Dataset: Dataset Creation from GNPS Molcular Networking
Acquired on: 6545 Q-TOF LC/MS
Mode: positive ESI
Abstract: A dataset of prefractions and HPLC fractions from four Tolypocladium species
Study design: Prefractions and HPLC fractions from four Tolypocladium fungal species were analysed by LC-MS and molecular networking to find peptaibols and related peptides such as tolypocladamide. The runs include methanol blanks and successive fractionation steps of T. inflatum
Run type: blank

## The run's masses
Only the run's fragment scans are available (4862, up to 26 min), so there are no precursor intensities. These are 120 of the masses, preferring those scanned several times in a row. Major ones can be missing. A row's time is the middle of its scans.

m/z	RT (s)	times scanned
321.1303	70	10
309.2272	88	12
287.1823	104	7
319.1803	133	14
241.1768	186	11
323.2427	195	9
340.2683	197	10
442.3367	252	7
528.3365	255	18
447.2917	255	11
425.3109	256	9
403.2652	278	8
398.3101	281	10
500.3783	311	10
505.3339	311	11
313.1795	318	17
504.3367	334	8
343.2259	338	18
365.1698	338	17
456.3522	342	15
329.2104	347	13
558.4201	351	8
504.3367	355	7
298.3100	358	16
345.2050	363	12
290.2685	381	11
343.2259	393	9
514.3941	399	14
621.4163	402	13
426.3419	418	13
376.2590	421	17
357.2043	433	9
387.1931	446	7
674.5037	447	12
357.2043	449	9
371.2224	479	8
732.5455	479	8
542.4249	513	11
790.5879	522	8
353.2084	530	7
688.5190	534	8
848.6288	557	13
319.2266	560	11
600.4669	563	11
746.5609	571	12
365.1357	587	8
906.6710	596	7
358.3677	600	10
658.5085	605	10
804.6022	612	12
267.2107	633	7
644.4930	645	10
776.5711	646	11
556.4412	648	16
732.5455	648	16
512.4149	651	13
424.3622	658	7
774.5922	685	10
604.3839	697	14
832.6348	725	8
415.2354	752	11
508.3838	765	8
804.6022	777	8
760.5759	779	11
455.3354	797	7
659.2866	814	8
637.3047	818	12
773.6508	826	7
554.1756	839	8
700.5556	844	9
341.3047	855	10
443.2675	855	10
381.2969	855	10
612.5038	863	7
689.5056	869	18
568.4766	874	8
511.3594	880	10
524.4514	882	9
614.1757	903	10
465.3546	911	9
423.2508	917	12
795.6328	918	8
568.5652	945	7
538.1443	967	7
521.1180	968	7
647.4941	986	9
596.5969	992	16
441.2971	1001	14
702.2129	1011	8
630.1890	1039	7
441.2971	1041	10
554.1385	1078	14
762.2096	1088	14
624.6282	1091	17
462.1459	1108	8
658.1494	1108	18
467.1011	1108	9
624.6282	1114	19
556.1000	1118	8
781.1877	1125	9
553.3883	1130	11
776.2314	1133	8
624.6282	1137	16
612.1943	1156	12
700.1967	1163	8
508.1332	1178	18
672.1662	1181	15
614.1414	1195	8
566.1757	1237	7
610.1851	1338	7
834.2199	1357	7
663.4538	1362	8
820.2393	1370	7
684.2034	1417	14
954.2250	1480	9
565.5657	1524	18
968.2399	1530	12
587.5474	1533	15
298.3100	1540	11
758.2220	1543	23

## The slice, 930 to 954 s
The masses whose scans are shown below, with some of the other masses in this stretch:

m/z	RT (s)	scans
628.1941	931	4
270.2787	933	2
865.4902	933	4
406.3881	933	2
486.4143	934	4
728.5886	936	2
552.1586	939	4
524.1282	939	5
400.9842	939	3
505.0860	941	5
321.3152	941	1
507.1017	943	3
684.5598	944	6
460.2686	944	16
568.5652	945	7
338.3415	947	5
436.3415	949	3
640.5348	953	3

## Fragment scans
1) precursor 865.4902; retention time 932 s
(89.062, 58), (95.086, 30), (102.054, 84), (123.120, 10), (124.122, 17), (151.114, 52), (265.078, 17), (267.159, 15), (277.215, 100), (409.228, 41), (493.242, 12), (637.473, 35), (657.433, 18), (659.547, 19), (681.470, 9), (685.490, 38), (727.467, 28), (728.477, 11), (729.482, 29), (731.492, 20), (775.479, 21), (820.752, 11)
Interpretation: By mass alone: 102.054 C4H8NO2+, 95.086 C7H11+.

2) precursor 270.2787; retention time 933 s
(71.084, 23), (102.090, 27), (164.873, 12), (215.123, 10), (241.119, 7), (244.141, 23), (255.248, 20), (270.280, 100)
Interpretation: Best ion formula, uncertain: C17H36NO+. A better scan would help confirm this.

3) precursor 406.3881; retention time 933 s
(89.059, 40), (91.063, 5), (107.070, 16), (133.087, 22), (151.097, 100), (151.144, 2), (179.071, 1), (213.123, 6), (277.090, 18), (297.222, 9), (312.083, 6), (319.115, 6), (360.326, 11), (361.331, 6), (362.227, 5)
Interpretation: [M+NH4]+ of C23H48O4; probably 2-[2-(2-heptadecoxyethoxy)ethoxy]ethanol, CCCCCCCCCCCCCCCCCOCCOCCOCCO or a near isomer. Confidence 0.72.
Peaks: m/z 361.331 C21H45O4+ (loss of C2H7N) | m/z 151.097 C6H15O4+ | m/z 107.070 C4H11O3+

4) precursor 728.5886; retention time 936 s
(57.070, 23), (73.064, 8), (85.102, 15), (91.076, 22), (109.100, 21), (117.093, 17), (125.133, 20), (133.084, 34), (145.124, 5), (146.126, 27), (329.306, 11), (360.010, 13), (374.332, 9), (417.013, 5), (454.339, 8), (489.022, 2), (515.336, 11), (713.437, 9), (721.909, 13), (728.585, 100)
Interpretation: Best ion formula, uncertain: C38H82NO11+.

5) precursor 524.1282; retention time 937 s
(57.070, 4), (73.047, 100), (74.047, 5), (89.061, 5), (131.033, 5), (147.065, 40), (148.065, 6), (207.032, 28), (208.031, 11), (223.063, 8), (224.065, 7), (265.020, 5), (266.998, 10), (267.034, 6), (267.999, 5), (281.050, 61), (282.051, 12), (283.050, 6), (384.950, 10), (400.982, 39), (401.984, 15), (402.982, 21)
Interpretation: Likely siloxane background ion. Confidence 0.95.

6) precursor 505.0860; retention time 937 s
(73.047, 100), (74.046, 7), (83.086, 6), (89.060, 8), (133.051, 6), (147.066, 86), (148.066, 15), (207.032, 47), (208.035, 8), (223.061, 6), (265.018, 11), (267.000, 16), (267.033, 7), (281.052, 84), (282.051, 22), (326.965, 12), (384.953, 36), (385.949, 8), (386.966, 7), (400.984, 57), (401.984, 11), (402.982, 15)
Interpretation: Likely siloxane background ion. Confidence 0.95.

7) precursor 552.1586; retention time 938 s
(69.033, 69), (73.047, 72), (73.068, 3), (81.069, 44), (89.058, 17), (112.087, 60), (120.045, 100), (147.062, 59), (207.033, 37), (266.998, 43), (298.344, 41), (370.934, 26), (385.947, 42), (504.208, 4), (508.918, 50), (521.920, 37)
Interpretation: By mass alone: 112.087 C5H10N3+, 81.069 C6H9+.

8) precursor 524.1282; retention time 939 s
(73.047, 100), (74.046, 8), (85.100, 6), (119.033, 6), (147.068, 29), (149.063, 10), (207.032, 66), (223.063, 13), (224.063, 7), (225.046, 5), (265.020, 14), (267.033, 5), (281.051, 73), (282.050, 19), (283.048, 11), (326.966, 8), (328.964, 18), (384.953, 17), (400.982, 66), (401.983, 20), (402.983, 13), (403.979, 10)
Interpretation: Likely siloxane background ion. Confidence 0.95.

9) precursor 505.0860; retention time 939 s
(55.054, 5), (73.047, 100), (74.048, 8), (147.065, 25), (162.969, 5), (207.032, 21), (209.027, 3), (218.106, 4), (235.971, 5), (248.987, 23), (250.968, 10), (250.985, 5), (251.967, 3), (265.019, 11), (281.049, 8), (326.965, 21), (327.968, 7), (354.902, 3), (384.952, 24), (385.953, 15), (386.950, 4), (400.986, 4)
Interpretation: Likely siloxane background ion. Confidence 0.95.

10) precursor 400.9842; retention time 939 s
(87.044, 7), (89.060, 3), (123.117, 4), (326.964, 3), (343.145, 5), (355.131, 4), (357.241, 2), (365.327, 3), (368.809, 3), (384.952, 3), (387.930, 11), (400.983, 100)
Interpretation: By mass alone: 123.117 C9H15+, 89.060 C4H9O2+, 87.044 C4H7O2+.

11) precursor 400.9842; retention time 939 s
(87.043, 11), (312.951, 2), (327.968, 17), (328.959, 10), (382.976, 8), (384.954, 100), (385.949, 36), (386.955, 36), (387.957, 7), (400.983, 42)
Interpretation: Likely inorganic or metal-containing ion. Confidence 0.65.

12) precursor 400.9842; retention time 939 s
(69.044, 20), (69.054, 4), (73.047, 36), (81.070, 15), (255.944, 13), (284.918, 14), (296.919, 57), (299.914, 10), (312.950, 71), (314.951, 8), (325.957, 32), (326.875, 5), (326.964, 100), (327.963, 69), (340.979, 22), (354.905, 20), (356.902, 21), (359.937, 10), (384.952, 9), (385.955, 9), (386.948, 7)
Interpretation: Likely inorganic or metal-containing ion. Confidence 0.65.

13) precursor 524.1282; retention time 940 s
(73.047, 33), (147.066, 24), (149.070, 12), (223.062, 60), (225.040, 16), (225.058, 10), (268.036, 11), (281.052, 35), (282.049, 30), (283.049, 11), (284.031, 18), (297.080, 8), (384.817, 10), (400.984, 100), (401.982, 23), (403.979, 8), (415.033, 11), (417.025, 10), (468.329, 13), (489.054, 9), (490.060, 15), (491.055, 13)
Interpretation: Likely siloxane background ion. Confidence 0.95.

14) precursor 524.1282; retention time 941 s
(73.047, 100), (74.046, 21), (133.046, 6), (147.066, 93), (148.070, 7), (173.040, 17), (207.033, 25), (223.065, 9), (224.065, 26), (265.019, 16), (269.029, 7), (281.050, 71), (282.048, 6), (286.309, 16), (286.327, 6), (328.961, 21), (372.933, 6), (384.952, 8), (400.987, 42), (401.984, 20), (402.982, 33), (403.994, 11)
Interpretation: Likely siloxane background ion. Confidence 0.95.

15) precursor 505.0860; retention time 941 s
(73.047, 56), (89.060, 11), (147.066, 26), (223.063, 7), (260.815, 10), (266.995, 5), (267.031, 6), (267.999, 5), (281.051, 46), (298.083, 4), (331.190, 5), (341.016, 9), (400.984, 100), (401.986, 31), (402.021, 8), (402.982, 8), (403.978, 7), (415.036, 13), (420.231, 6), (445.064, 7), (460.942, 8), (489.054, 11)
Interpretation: Likely siloxane background ion. A better scan would help confirm this. Confidence 0.93.

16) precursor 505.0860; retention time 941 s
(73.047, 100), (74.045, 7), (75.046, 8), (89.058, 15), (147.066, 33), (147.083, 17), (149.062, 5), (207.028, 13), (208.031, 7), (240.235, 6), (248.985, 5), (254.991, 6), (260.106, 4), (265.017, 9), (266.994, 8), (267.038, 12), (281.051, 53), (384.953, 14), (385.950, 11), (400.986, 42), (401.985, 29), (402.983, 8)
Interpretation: Likely siloxane background ion. Confidence 0.95.

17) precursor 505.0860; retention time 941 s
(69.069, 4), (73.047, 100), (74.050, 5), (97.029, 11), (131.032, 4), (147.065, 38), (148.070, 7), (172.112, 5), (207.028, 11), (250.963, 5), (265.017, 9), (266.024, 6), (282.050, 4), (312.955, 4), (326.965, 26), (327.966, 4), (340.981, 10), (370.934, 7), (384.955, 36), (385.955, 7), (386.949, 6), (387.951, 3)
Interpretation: Likely siloxane background ion. Confidence 0.95.

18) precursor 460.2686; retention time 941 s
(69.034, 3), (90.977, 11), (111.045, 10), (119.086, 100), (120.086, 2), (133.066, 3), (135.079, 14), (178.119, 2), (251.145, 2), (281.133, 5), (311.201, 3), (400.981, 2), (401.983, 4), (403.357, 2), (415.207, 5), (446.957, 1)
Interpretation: Best ion formula, uncertain: C26H38NO6+. A better scan would help confirm this. Confidence 0.80.
Peaks: m/z 119.086 C9H11+ | m/z 111.045 C6H7O2+

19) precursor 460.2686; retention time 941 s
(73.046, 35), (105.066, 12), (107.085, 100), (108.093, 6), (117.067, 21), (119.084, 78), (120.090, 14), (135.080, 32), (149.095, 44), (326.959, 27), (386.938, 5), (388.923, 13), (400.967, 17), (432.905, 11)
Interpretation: Best ion formula, uncertain: C26H38NO6+. Some main peaks are unassigned, so the spectrum may be mixed.

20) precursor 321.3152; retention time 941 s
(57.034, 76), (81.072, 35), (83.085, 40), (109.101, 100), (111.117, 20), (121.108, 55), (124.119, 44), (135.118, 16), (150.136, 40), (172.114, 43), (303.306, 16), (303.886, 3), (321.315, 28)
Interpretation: Best ion formula, uncertain: C22H41O+. Confidence 0.69.
Peaks: m/z 321.315 C22H41O+ precursor | m/z 303.306 C22H39+ (loss of H2O) | m/z 111.117 C8H15+ | m/z 109.101 C8H13+ | m/z 83.085 C6H11+ | m/z 57.034 C3H5O+

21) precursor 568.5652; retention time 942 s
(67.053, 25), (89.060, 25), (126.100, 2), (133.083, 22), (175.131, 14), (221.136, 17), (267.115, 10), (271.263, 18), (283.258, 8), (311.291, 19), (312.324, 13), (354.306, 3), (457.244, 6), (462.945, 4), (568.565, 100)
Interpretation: Best ion formula, uncertain: C36H74NO3+. A better scan would help confirm this.

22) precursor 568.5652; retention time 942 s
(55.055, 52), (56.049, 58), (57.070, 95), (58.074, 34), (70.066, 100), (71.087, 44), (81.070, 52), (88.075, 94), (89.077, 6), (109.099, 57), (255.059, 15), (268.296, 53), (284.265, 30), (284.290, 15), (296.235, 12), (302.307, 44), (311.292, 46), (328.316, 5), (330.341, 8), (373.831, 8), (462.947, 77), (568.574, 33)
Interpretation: Best ion formula, uncertain: C36H74NO3+. Confidence 0.77.
Peaks: m/z 88.075 C4H10NO+ | m/z 81.070 C6H9+ | m/z 70.066 C4H8N+ | m/z 57.070 C4H9+ | m/z 56.049 C3H6N+ | m/z 55.055 C4H7+

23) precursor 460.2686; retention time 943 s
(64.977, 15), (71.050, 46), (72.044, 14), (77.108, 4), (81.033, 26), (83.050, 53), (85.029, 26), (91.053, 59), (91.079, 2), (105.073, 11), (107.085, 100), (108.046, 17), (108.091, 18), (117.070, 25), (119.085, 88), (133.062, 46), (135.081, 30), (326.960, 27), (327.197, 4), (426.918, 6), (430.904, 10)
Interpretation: Best ion formula, uncertain: C26H38NO6+. A better scan would help confirm this. Confidence 0.80.
Peaks: m/z 135.081 C9H11O+ | m/z 119.085 C9H11+ | m/z 117.070 C9H9+ | m/z 107.085 C8H11+ | m/z 91.053 C7H7+ | m/z 85.029 C4H5O2+ | m/z 83.050 C5H7O+ | m/z 81.033 C5H5O+ | m/z 72.044 C3H6NO+ | m/z 71.050 C4H7O+

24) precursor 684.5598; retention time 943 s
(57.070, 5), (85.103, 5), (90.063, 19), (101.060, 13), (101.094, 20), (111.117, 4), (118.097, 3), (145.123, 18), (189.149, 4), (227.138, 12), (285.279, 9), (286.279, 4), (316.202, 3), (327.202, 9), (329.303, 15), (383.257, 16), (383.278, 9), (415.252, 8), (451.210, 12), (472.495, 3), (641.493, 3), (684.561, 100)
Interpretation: Best ion formula, uncertain: C36H78NO10+. A better scan would help confirm this.

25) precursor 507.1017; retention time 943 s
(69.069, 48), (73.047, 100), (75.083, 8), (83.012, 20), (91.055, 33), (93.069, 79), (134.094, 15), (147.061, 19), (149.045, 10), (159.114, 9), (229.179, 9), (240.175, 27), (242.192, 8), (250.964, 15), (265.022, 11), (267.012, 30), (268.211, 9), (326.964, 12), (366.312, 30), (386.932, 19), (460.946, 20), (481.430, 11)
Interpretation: By mass alone: 91.055 C7H7+, 83.012 C4H3O2+, 69.069 C5H9+.

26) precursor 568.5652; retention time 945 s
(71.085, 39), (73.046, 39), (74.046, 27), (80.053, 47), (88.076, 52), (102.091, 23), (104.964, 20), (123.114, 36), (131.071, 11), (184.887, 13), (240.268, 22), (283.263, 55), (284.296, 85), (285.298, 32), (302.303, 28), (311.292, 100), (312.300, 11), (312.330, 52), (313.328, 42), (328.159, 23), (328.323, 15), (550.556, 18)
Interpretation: Best ion formula, uncertain: C36H74NO3+.

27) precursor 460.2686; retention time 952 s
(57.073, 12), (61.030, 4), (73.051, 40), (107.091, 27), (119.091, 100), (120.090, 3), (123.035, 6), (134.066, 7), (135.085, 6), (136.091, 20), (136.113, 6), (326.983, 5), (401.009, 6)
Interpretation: Best ion formula, uncertain: C26H38NO6+. A better scan would help confirm this.

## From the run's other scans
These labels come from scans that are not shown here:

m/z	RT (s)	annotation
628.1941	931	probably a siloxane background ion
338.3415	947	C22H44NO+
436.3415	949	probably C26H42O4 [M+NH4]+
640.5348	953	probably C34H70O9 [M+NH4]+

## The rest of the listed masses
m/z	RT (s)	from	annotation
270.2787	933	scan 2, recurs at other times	tentatively C17H36NO+ (perhaps background, or a peak's tail)
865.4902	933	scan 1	unassigned
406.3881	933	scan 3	likely 2-[2-(2-heptadecoxyethoxy)ethoxy]ethanol or an isomer, C23H48O4 [M+NH4]+, usually a lab contaminant
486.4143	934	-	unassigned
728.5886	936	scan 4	tentatively C38H82NO11+
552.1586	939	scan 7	unassigned
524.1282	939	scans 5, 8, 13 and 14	probably a siloxane background ion
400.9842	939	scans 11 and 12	probably an inorganic or metal-containing ion
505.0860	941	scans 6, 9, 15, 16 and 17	probably a siloxane background ion
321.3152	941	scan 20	tentatively C22H41O+
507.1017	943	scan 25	unassigned
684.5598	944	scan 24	tentatively C36H78NO10+
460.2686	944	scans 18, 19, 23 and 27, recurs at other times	tentatively C26H38NO6+ (perhaps background, or a peak's tail)
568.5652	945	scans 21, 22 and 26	tentatively C36H74NO3+